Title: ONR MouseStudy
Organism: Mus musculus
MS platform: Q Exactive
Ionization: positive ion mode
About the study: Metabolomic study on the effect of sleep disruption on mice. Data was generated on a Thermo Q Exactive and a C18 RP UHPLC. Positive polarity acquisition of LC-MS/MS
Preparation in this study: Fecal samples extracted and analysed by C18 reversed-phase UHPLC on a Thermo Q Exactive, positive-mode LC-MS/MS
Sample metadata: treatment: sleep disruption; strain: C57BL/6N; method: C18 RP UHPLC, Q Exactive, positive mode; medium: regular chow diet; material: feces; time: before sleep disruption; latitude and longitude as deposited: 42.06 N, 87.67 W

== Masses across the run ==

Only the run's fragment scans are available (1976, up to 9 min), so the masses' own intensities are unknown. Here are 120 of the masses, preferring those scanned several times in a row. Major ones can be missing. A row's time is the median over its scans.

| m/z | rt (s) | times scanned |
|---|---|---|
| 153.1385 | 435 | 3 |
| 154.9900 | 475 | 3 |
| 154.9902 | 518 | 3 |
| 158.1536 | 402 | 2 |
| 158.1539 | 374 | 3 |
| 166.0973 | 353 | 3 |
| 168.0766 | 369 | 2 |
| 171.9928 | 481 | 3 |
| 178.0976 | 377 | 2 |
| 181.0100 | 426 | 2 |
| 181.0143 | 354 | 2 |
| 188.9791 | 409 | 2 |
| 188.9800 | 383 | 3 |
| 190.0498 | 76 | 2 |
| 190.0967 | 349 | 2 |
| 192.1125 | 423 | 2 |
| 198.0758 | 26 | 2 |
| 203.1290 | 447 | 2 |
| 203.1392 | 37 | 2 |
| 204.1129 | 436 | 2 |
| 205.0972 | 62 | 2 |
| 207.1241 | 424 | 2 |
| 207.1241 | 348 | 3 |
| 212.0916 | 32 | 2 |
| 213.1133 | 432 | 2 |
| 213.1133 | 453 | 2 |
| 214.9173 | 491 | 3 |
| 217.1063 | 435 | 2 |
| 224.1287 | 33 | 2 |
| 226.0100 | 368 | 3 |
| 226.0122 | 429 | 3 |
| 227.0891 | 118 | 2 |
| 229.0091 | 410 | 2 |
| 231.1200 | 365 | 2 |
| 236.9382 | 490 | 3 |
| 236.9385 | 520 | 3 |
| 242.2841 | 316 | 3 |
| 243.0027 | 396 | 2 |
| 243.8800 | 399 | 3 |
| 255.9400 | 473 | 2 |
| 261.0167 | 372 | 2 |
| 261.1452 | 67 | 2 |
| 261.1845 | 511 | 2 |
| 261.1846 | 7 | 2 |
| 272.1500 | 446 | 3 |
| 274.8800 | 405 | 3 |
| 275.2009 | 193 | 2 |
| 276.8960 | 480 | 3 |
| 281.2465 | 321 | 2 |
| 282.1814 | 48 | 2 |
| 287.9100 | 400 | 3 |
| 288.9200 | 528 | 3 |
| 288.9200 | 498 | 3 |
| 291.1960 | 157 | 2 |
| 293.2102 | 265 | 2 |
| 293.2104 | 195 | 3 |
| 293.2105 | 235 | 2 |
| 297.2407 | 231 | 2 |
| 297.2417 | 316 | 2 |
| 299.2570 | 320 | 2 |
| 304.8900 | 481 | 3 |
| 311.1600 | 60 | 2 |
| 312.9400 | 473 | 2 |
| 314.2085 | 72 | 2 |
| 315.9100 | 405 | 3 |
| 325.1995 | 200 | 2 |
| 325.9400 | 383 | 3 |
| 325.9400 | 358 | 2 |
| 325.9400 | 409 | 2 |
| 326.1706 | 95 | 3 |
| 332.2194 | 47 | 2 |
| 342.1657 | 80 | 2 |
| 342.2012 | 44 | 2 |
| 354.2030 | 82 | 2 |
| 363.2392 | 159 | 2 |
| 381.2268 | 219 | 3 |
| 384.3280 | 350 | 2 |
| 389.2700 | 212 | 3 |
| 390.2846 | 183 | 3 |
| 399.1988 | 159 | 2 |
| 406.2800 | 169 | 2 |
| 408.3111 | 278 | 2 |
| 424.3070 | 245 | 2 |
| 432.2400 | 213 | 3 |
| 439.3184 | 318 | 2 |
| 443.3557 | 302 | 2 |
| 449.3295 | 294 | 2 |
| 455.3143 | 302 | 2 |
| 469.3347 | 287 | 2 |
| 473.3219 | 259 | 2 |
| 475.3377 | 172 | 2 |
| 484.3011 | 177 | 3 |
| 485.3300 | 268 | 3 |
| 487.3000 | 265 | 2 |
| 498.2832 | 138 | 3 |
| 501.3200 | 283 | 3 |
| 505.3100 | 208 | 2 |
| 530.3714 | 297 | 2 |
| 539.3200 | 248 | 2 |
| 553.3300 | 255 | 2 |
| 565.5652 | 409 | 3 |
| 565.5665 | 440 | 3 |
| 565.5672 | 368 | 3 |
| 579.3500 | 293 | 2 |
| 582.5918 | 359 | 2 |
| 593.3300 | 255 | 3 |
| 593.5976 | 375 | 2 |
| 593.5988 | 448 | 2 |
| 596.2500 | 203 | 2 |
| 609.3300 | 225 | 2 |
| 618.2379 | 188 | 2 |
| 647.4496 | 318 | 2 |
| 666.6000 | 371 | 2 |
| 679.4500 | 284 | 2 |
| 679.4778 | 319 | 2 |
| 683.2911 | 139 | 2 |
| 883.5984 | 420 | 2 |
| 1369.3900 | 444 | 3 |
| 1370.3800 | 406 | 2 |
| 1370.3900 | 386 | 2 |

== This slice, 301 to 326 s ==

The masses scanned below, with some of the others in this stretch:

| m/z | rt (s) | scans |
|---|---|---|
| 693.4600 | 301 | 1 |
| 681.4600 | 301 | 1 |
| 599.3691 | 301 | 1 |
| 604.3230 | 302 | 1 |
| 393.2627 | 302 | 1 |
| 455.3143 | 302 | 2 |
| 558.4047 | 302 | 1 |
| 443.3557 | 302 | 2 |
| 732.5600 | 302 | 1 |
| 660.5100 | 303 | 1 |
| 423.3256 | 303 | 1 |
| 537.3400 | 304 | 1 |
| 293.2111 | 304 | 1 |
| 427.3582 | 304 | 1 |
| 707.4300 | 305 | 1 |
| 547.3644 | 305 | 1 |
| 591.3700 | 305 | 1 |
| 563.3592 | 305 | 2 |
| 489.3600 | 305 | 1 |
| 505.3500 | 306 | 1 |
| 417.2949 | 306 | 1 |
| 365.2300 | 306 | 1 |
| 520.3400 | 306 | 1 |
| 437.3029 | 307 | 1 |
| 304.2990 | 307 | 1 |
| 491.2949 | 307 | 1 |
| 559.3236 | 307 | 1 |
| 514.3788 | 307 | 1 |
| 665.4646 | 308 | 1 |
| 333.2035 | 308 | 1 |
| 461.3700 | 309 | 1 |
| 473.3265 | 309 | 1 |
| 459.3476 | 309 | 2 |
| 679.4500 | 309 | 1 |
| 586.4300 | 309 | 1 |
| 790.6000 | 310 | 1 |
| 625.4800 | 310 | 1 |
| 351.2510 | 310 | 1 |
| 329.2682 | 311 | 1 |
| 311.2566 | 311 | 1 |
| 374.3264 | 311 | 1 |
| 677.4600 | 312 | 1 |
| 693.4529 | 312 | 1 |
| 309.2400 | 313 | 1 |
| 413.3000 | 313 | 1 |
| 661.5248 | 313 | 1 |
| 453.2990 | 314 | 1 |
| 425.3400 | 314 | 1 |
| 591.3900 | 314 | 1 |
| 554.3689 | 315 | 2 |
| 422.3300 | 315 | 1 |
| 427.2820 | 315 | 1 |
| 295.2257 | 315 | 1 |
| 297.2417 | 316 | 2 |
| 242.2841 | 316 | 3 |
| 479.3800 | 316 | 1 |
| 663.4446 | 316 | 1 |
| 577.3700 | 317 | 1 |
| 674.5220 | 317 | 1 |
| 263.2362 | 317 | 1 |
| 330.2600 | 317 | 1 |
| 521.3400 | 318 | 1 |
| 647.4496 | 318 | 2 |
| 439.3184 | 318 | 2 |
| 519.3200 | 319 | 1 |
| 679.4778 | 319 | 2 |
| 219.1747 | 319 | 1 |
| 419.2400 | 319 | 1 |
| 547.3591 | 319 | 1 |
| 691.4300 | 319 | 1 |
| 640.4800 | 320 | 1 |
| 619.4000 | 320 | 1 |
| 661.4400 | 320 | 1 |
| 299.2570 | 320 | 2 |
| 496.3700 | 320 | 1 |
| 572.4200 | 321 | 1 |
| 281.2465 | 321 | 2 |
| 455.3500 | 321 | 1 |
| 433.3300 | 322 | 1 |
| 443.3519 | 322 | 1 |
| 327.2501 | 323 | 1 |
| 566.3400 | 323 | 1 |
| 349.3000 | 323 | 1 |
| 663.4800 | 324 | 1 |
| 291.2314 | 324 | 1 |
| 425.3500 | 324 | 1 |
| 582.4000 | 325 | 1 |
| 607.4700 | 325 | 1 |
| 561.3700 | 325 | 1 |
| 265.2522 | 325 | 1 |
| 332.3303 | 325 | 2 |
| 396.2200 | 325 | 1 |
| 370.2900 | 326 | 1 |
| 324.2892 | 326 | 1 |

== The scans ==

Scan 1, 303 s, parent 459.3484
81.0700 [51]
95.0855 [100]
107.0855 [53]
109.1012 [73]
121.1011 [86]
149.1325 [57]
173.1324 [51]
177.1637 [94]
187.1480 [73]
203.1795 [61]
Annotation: C29H47O4+; most likely C29H46O4 as [M+H]+. No structure assigned. (p = 0.95). Class: Prenol lipids.
Peak assignments: m/z 203.1795 C15H23+; m/z 187.1480 C14H19+; m/z 177.1637 C13H21+; m/z 173.1324 C13H17+; m/z 149.1325 C11H17+; m/z 109.1012 C8H13+; m/z 107.0855 C8H11+; m/z 95.0855 C7H11+; m/z 81.0700 C6H9+

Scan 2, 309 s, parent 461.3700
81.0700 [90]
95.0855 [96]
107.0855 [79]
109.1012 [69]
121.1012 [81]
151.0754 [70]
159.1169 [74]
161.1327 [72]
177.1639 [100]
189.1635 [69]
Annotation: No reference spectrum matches. Formula: undetermined. By mass alone: 161.1327 C12H17+, 159.1169 C12H15+, 109.1012 C8H13+, 107.0855 C8H11+, 95.0855 C7H11+, 81.0700 C6H9+.

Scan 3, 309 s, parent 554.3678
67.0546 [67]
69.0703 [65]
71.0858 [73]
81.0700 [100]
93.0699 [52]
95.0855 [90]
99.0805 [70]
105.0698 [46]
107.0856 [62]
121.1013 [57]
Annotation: Ion formula probably C28H53NNaO8+. Another ion of the same compound would help confirm this. (p = 0.70).
Peak assignments: m/z 107.0856 C8H11+; m/z 105.0698 C8H9+; m/z 99.0805 C6H11O+; m/z 95.0855 C7H11+; m/z 93.0699 C7H9+; m/z 81.0700 C6H9+; m/z 71.0858 C5H11+; m/z 69.0703 C5H9+; m/z 67.0546 C5H7+

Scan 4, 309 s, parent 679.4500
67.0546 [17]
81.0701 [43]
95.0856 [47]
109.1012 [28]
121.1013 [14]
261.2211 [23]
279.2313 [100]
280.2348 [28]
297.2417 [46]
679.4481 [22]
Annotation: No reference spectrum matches. Formula: undetermined. By mass alone: 109.1012 C8H13+, 95.0856 C7H11+, 81.0701 C6H9+, 67.0546 C5H7+.

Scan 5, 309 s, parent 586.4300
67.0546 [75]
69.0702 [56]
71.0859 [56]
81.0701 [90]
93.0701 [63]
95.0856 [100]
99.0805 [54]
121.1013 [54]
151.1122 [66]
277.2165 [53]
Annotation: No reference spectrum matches. Tentative formulas, best first: C32H60NO8+ 0.44. By mass alone: 95.0856 C7H11+, 93.0701 C7H9+, 81.0701 C6H9+, 71.0859 C5H11+, 69.0702 C5H9+, 67.0546 C5H7+.

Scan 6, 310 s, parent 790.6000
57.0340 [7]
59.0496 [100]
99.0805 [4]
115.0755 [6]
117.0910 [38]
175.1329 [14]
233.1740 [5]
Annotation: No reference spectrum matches. Formula: undetermined. By mass alone: 59.0496 C3H7O+, 57.0340 C3H5O+.

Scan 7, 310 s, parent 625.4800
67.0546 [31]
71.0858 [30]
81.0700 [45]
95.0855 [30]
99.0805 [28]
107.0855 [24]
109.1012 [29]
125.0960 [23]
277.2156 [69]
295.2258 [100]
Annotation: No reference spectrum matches. Tentative formulas, best first: C40H65O5+ 0.28; C35H65N2O7+ 0.12. By mass alone: 109.1012 C8H13+, 107.0855 C8H11+, 95.0855 C7H11+, 81.0700 C6H9+, 71.0858 C5H11+, 67.0546 C5H7+.

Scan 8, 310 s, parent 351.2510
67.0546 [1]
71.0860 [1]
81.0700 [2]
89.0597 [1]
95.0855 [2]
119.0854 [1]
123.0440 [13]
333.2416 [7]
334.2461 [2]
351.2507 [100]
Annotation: Ion formula probably C21H35O4+. A better scan would help confirm this. (p = 0.83).
Peak assignments: m/z 351.2507 C21H35O4+ precursor; m/z 333.2416 C21H33O3+ (H2O lost); m/z 123.0440 C7H7O2+; m/z 119.0854 C9H11+; m/z 95.0855 C7H11+; m/z 81.0700 C6H9+; m/z 71.0860 C5H11+; m/z 67.0546 C5H7+

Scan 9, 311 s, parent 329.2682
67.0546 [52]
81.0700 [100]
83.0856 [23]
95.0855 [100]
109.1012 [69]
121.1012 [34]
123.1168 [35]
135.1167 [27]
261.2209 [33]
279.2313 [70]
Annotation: C19H37O4+; most likely C19H36O4 as [M+H]+. No structure assigned. (p = 0.86).
Peak assignments: m/z 279.2313 C18H31O2+; m/z 261.2209 C18H29O+; m/z 135.1167 C10H15+; m/z 123.1168 C9H15+; m/z 109.1012 C8H13+; m/z 95.0855 C7H11+; m/z 83.0856 C6H11+; m/z 81.0700 C6H9+; m/z 67.0546 C5H7+

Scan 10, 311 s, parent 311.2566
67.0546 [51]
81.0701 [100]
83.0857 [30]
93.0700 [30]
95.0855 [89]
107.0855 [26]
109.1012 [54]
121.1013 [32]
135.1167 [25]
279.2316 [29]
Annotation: Comes out with scan 9, and the two masses fit one molecule, C19H36O4, as [M+H]+ there and [M+H-H2O]+ here. The ion is then C19H35O3+.
Peak assignments: m/z 279.2316 C18H31O2+ (CH4O lost); m/z 135.1167 C10H15+ (C9H20O3 lost); m/z 109.1012 C8H13+; m/z 107.0855 C8H11+; m/z 95.0855 C7H11+; m/z 93.0700 C7H9+; m/z 83.0857 C6H11+; m/z 81.0701 C6H9+; m/z 67.0546 C5H7+

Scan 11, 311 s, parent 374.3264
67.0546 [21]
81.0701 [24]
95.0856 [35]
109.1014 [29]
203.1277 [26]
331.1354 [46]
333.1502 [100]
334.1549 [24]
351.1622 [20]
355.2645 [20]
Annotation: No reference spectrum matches. Formula: undetermined. By mass alone: 109.1014 C8H13+, 95.0856 C7H11+, 81.0701 C6H9+, 67.0546 C5H7+.

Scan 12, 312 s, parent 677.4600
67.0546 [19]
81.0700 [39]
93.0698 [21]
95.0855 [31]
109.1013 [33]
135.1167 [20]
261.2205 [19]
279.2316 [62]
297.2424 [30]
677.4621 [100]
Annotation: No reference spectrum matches. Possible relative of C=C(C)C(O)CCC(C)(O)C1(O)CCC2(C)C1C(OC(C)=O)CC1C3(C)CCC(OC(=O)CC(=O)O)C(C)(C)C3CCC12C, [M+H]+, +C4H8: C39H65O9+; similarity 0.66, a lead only. Tentative formulas, best first: C39H65O9+ 0.19. By mass alone: 135.1167 C10H15+, 109.1013 C8H13+, 95.0855 C7H11+, 93.0698 C7H9+, 81.0700 C6H9+, 67.0546 C5H7+.

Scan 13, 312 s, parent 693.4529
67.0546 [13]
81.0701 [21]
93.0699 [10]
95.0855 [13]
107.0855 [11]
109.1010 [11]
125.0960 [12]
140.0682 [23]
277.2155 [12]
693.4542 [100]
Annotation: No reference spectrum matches. Formula: undetermined. By mass alone: 109.1010 C8H13+, 107.0855 C8H11+, 95.0855 C7H11+, 93.0699 C7H9+, 81.0701 C6H9+, 67.0546 C5H7+.

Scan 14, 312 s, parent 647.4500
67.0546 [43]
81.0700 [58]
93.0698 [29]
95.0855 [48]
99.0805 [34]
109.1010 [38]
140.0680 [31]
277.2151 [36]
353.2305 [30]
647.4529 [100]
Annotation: Ion formula probably C36H64NaO8+. Another ion of the same compound would help confirm this. (p = 0.53).
Peak assignments: m/z 647.4529 C36H64NaO8+ precursor; m/z 109.1010 C8H13+; m/z 99.0805 C6H11O+; m/z 95.0855 C7H11+; m/z 93.0698 C7H9+; m/z 81.0700 C6H9+; m/z 67.0546 C5H7+

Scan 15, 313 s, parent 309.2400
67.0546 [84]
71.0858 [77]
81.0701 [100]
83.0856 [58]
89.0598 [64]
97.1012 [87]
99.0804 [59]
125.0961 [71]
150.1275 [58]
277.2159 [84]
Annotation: Tentatively the lipid FA 18:3;O methyl ester (C19H32O3, [M+H]+). (p = 0.61).
Peak assignments: m/z 277.2159 C18H29O2+ (CH4O lost); m/z 125.0961 C8H13O+ (C11H20O2 lost); m/z 99.0804 C6H11O+; m/z 97.1012 C7H13+; m/z 83.0856 C6H11+; m/z 81.0701 C6H9+; m/z 71.0858 C5H11+; m/z 67.0546 C5H7+

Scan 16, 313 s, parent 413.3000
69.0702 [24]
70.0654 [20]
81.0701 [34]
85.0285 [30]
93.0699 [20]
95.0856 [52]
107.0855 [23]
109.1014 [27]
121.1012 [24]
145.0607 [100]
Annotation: Formula only (level 4): ion C22H41N2O5+; adduct uncertain.
Peak assignments: m/z 145.0607 C5H9N2O3+; m/z 109.1014 C8H13+; m/z 107.0855 C8H11+; m/z 95.0856 C7H11+; m/z 93.0699 C7H9+; m/z 85.0285 C4H5O2+; m/z 81.0701 C6H9+; m/z 70.0654 C4H8N+; m/z 69.0702 C5H9+

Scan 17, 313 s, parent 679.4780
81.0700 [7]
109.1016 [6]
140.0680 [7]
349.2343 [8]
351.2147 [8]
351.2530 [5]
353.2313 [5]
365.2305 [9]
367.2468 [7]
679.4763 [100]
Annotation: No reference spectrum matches. Formula: undetermined. By mass alone: 109.1016 C8H13+, 81.0700 C6H9+.

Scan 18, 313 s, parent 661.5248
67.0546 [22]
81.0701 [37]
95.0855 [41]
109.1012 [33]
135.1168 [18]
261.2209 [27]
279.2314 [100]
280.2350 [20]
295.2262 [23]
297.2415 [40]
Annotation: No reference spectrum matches. Tentative formulas, best first: C37H73O9+ 0.58. Top candidate: [M+H]+ of C37H72O9. If C37H73O9+: fragment formulas: 297.2415 C18H33O3+, 295.2262 C18H31O3+, 279.2314 C18H31O2+, 261.2209 C18H29O+, 135.1168 C10H15+, 109.1012 C8H13+, 95.0855 C7H11+, 81.0701 C6H9+, 67.0546 C5H7+.

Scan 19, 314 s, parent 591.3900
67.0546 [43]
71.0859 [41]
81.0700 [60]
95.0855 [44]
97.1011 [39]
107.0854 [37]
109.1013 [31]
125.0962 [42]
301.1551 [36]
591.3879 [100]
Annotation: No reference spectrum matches. Tentative formulas, best first: C34H55O8+ 0.48. By mass alone: 109.1013 C8H13+, 107.0854 C8H11+, 97.1011 C7H13+, 95.0855 C7H11+, 81.0700 C6H9+, 71.0859 C5H11+, 67.0546 C5H7+.

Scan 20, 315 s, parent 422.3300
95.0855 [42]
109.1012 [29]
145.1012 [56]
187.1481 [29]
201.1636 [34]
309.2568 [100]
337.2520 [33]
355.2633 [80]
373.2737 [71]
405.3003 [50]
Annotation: Likely methyl (3alpha)-3-hydroxy-12-oxocholan-24-oate, COC(=O)CCC(C)C1CCC2C3CCC4CC(O)CCC4(C)C3CC(=O)C12C or a close isomer (C25H40O4, [M+NH4]+). (p = 0.89). Class: Steroids and steroid derivatives.
Ranked candidates for C25H40O4 [M+NH4]+: methyl (3alpha)-3-hydroxy-12-oxocholan-24-oate, COC(=O)CCC(C)C1CCC2C3CCC4CC(O)CCC4(C)C3CC(=O)C12C 0.35; COC1CCC2(C)C(CCC3C2CC(=O)C2(C)C(C(C)CCC(=O)O)CCC32)C1 0.09; COC(=O)CCC(C)C1CCC2C3CCC4CCCCC4(C)C3C(O)C(=O)C12C 0.03; something else 0.53
Peak assignments: m/z 405.3003 C25H41O4+ (NH3 lost); m/z 373.2737 C24H37O3+; m/z 355.2633 C24H35O2+; m/z 337.2520 C24H33O+; m/z 309.2568 C23H33+; m/z 201.1636 C15H21+; m/z 187.1481 C14H19+; m/z 145.1012 C11H13+; m/z 109.1012 C8H13+; m/z 95.0855 C7H11+

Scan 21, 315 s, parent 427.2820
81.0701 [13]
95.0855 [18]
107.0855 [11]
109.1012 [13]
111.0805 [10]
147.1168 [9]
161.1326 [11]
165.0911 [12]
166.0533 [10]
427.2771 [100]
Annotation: Appears at about the same time as scan 20, and the two masses fit one molecule, C25H40O4, as [M+NH4]+ there and [M+Na]+ here. Without that clue: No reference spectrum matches. Formula: undetermined. By mass alone: 161.1326 C12H17+, 147.1168 C11H15+, 109.1012 C8H13+, 107.0855 C8H11+, 95.0855 C7H11+, 81.0701 C6H9+.

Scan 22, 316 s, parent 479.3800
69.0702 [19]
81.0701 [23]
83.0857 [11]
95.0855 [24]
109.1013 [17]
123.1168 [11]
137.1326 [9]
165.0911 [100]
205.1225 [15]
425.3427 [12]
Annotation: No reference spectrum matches. Formula: undetermined. By mass alone: 137.1326 C10H17+, 123.1168 C9H15+, 109.1013 C8H13+, 95.0855 C7H11+, 83.0857 C6H11+, 81.0701 C6H9+, 69.0702 C5H9+.

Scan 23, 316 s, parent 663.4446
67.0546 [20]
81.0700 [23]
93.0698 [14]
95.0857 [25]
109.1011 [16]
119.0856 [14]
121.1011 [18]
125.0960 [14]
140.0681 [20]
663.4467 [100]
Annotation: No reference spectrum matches. Formula: undetermined. By mass alone: 119.0856 C9H11+, 109.1011 C8H13+, 95.0857 C7H11+, 93.0698 C7H9+, 81.0700 C6H9+, 67.0546 C5H7+.

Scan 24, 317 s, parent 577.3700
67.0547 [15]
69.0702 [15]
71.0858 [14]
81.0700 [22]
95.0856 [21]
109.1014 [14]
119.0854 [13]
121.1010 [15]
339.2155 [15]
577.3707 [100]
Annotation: Tentatively Octaethylene glycol monododecyl ether, CCCCCCCCCCCCOCCOCCOCCOCCOCCOCCOCCOCCO or a related isomer (C28H58O9, [M+K]+). Another ion of the same compound would help confirm this. (p = 0.52).
Peak assignments: m/z 577.3707 C28H58KO9+ precursor; m/z 119.0854 C9H11+; m/z 109.1014 C8H13+; m/z 95.0856 C7H11+; m/z 81.0700 C6H9+; m/z 71.0858 C5H11+; m/z 69.0702 C5H9+; m/z 67.0547 C5H7+

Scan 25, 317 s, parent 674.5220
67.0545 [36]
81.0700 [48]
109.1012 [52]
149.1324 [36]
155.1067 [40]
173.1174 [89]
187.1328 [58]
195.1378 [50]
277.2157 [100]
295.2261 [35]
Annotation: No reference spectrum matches. Tentative formulas, best first: C37H72NO9+ 0.27. By mass alone: 149.1324 C11H17+, 109.1012 C8H13+, 81.0700 C6H9+, 67.0545 C5H7+.

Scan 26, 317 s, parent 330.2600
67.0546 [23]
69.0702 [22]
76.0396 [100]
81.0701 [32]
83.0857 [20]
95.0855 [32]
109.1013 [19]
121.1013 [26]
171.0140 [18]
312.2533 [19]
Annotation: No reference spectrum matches. Formula: undetermined. By mass alone: 109.1013 C8H13+, 95.0855 C7H11+, 83.0857 C6H11+, 81.0701 C6H9+, 76.0396 C2H6NO2+, 69.0702 C5H9+, 67.0546 C5H7+.

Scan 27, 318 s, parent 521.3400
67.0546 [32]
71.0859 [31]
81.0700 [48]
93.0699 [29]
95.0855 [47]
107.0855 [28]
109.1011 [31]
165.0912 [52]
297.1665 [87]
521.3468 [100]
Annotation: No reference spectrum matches. Formula: undetermined. By mass alone: 109.1011 C8H13+, 107.0855 C8H11+, 95.0855 C7H11+, 93.0699 C7H9+, 81.0700 C6H9+, 71.0859 C5H11+, 67.0546 C5H7+.

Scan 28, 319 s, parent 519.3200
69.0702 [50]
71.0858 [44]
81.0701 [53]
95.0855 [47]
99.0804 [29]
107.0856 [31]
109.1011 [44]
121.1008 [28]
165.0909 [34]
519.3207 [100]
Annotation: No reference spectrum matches. Formula: undetermined. By mass alone: 109.1011 C8H13+, 107.0856 C8H11+, 95.0855 C7H11+, 81.0701 C6H9+, 71.0858 C5H11+, 69.0702 C5H9+.

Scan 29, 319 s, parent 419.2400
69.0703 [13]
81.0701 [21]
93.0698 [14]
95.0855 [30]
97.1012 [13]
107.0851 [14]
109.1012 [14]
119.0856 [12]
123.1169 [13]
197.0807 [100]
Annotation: C24H35O6+; most likely C24H34O6 as [M+H]+. No structure assigned. (p = 0.82). Class: Prenol lipids.
Ranked candidates for C24H34O6 [M+H]+: COC1=C(OC)C(=O)C(CC=C(C)CCC=C(C)CCCC(C)C(=O)O)=C(C)C1=O (in silico) 0.11; something else 0.89
Peak assignments: m/z 197.0807 C10H13O4+; m/z 123.1169 C9H15+; m/z 119.0856 C9H11+; m/z 109.1012 C8H13+; m/z 107.0851 C8H11+; m/z 97.1012 C7H13+; m/z 95.0855 C7H11+; m/z 93.0698 C7H9+; m/z 81.0701 C6H9+; m/z 69.0703 C5H9+

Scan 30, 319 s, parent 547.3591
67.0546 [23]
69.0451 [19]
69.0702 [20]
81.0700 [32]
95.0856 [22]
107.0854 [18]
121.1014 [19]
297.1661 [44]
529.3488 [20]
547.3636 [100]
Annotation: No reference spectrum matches. Tentative formulas, best first: C27H51N2O9+ 0.46. Mass differences fit H2O to 529.3488. By mass alone: 107.0854 C8H11+, 95.0856 C7H11+, 81.0700 C6H9+, 69.0702 C5H9+, 69.0451 C3H5N2+, 67.0546 C5H7+.

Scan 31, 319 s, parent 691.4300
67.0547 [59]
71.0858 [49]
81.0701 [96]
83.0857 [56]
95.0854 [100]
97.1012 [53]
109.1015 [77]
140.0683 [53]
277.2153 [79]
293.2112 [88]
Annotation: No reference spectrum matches. Formula: undetermined. By mass alone: 109.1015 C8H13+, 97.1012 C7H13+, 95.0854 C7H11+, 83.0857 C6H11+, 81.0701 C6H9+, 71.0858 C5H11+, 67.0547 C5H7+.

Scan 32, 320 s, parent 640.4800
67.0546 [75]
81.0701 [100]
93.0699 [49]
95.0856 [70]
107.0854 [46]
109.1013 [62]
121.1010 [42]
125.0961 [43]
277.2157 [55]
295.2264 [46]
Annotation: C36H66NO8+; most likely C36H62O8 as [M+NH4]+. No structure assigned. (p = 0.72).
Peak assignments: m/z 295.2264 C18H31O3+; m/z 277.2157 C18H29O2+; m/z 125.0961 C8H13O+; m/z 109.1013 C8H13+; m/z 107.0854 C8H11+; m/z 95.0856 C7H11+; m/z 93.0699 C7H9+; m/z 81.0701 C6H9+; m/z 67.0546 C5H7+

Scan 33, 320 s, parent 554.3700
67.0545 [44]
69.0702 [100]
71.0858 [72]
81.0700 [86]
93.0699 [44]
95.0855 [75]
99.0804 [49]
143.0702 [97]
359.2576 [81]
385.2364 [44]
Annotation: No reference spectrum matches. Formula: undetermined. By mass alone: 95.0855 C7H11+, 93.0699 C7H9+, 81.0700 C6H9+, 71.0858 C5H11+, 69.0702 C5H9+, 67.0545 C5H7+.

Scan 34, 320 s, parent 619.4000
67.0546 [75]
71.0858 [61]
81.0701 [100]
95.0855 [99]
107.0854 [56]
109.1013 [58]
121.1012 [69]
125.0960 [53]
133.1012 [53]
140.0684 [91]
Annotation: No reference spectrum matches. Formula: undetermined. By mass alone: 109.1013 C8H13+, 107.0854 C8H11+, 95.0855 C7H11+, 81.0701 C6H9+, 71.0858 C5H11+, 67.0546 C5H7+.

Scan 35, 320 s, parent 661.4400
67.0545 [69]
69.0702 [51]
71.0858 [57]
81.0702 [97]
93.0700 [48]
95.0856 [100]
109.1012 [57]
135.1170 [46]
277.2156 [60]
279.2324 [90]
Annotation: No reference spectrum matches. Formula: undetermined. By mass alone: 135.1170 C10H15+, 109.1012 C8H13+, 95.0856 C7H11+, 93.0700 C7H9+, 81.0702 C6H9+, 71.0858 C5H11+, 69.0702 C5H9+, 67.0545 C5H7+.

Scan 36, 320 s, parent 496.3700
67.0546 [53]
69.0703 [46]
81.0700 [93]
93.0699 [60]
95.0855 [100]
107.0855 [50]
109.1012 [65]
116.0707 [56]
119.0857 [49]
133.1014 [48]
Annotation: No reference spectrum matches. Formula: undetermined. By mass alone: 119.0857 C9H11+, 116.0707 C5H10NO2+, 109.1012 C8H13+, 107.0855 C8H11+, 95.0855 C7H11+, 93.0699 C7H9+, 81.0700 C6H9+, 69.0703 C5H9+, 67.0546 C5H7+.

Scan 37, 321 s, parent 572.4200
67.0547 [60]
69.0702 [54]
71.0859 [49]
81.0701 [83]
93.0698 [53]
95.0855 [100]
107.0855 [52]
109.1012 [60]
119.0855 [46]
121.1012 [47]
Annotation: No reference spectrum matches. Formula: undetermined. By mass alone: 119.0855 C9H11+, 109.1012 C8H13+, 107.0855 C8H11+, 95.0855 C7H11+, 93.0698 C7H9+, 81.0701 C6H9+, 71.0859 C5H11+, 69.0702 C5H9+, 67.0547 C5H7+.

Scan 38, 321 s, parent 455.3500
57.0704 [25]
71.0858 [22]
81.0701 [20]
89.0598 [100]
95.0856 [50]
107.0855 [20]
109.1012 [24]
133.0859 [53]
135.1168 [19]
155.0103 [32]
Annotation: Ion formula C30H47O3+; adduct and structure open. (p = 0.98). Class: Prenol lipids.
Peak assignments: m/z 135.1168 C10H15+; m/z 109.1012 C8H13+; m/z 107.0855 C8H11+; m/z 95.0856 C7H11+; m/z 81.0701 C6H9+; m/z 71.0858 C5H11+; m/z 57.0704 C4H9+

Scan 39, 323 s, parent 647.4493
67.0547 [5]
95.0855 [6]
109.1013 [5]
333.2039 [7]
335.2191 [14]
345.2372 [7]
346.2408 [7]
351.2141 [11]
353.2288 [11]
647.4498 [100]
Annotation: Ion formula probably C36H64NaO8+. A better scan would help confirm this. (p = 0.86).
Peak assignments: m/z 647.4498 C36H64NaO8+ precursor; m/z 335.2191 C18H32NaO4+; m/z 109.1013 C8H13+; m/z 95.0855 C7H11+; m/z 67.0547 C5H7+

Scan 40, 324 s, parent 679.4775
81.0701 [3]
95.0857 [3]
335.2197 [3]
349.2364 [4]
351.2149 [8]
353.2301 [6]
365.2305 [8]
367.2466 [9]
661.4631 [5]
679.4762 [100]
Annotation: Ion formula probably C37H68NaO9+. (p = 0.55).
Peak assignments: m/z 679.4762 C37H68NaO9+ precursor; m/z 661.4631 C37H66NaO8+ (H2O lost); m/z 95.0857 C7H11+; m/z 81.0701 C6H9+

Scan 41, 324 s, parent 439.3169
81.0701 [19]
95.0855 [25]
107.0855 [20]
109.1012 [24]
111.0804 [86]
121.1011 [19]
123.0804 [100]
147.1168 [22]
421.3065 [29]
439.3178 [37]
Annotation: Ion formula C29H43O3+; adduct and structure open. A better scan would help confirm this. (p = 0.96).
Peak assignments: m/z 439.3178 C29H43O3+ precursor; m/z 147.1168 C11H15+; m/z 123.0804 C8H11O+; m/z 111.0804 C7H11O+; m/z 109.1012 C8H13+; m/z 107.0855 C8H11+; m/z 95.0855 C7H11+; m/z 81.0701 C6H9+

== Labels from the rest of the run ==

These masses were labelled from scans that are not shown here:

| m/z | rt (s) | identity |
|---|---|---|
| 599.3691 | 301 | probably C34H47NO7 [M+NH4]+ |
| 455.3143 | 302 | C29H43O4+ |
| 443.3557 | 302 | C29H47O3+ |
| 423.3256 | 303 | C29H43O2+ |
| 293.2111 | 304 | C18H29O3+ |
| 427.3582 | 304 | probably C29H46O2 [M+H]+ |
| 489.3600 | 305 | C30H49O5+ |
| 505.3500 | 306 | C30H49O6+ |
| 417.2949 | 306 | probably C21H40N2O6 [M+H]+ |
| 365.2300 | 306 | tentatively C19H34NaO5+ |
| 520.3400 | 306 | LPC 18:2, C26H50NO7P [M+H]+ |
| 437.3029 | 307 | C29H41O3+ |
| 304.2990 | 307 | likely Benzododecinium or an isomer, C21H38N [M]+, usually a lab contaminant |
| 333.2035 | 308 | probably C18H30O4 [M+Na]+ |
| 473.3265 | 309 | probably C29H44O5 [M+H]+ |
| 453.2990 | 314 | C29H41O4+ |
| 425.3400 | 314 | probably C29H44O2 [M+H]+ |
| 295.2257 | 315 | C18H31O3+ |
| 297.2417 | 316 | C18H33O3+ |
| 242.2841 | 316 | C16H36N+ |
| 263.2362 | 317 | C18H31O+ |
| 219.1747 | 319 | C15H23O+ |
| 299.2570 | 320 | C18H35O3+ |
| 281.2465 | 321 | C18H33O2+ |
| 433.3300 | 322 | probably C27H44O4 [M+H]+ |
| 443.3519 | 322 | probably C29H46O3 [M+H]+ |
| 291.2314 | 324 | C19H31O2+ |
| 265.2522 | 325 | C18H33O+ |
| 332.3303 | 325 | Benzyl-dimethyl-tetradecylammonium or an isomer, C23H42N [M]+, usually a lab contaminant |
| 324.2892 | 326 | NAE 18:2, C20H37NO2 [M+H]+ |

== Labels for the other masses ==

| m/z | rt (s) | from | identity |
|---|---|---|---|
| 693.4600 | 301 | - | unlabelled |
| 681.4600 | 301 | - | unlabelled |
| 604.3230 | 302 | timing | probably [M+Na]+ of the molecule that gives 599.3691 (C34H47NO7) |
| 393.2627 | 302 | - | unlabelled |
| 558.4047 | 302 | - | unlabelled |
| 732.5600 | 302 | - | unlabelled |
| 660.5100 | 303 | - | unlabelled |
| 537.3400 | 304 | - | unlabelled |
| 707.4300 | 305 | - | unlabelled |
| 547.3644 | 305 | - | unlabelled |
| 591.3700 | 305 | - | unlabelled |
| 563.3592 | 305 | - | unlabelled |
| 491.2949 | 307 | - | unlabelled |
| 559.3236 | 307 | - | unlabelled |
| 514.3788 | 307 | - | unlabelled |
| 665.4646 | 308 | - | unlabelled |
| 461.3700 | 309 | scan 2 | unlabelled |
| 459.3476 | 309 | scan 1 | probably C29H46O4 [M+H]+ |
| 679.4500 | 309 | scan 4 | unlabelled |
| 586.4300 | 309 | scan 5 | unlabelled |
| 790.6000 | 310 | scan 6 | unlabelled |
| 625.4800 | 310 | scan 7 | unlabelled |
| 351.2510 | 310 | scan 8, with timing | tentatively C21H35O4+, though it may just be [M+Na]+ of the molecule that gives 329.2682 (C19H36O4) |
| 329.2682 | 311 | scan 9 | probably C19H36O4 [M+H]+ |
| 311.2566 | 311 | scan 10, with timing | probably [M+H-H2O]+ of the molecule that gives 329.2682 (C19H36O4) |
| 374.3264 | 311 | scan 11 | unlabelled |
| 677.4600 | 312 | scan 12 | unlabelled |
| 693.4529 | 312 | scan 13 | unlabelled |
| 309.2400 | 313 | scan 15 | tentatively FA 18:3;O methyl ester, C19H32O3 [M+H]+ |
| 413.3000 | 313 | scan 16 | C22H41N2O5+ |
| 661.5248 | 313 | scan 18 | unlabelled |
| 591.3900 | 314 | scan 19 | unlabelled |
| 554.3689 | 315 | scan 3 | tentatively C28H53NNaO8+ |
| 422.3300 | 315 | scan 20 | likely methyl (3alpha)-3-hydroxy-12-oxocholan-24-oate or an isomer, C25H40O4 [M+NH4]+ |
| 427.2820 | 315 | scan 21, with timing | probably [M+Na]+ of the molecule that gives 422.3300 (C25H40O4) |
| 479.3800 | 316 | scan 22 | unlabelled |
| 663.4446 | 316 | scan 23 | unlabelled |
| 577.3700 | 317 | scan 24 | tentatively Octaethylene glycol monododecyl ether or an isomer, C28H58O9 [M+K]+, usually a lab contaminant |
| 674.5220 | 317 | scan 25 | unlabelled |
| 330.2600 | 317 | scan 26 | unlabelled |
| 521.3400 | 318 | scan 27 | unlabelled |
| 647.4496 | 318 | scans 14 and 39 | tentatively C36H64NaO8+ |
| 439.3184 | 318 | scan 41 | probably C29H43O3+ |
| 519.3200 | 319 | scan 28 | unlabelled |
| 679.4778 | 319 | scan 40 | tentatively C37H68NaO9+ |
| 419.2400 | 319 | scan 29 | probably C24H34O6 [M+H]+ |
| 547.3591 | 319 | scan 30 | unlabelled |
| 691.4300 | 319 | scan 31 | unlabelled |
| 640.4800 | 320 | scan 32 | probably C36H62O8 [M+NH4]+ |
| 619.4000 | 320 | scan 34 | unlabelled |
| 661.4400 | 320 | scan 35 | unlabelled |
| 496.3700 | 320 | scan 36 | unlabelled |
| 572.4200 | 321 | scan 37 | unlabelled |
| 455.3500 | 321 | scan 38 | C30H47O3+ |
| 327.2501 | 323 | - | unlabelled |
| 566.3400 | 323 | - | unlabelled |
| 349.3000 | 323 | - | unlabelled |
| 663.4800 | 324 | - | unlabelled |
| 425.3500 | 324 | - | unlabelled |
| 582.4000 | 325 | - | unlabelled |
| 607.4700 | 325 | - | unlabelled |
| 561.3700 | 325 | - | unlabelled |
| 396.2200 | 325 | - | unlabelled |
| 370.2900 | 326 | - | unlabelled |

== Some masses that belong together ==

- At 301 s, 2 masses probably come from one molecule, C34H47NO7: 599.3691 [M+NH4]+ and 604.3230 [M+Na]+.
- At 311 s, 2 masses probably come from one molecule, C19H36O4: 329.2682 [M+H]+ and 311.2566 [M+H-H2O]+.
- At 315 s, 2 masses probably come from one molecule, likely methyl (3alpha)-3-hydroxy-12-oxocholan-24-oate or an isomer (C25H40O4): 422.3300 [M+NH4]+ and 427.2820 [M+Na]+.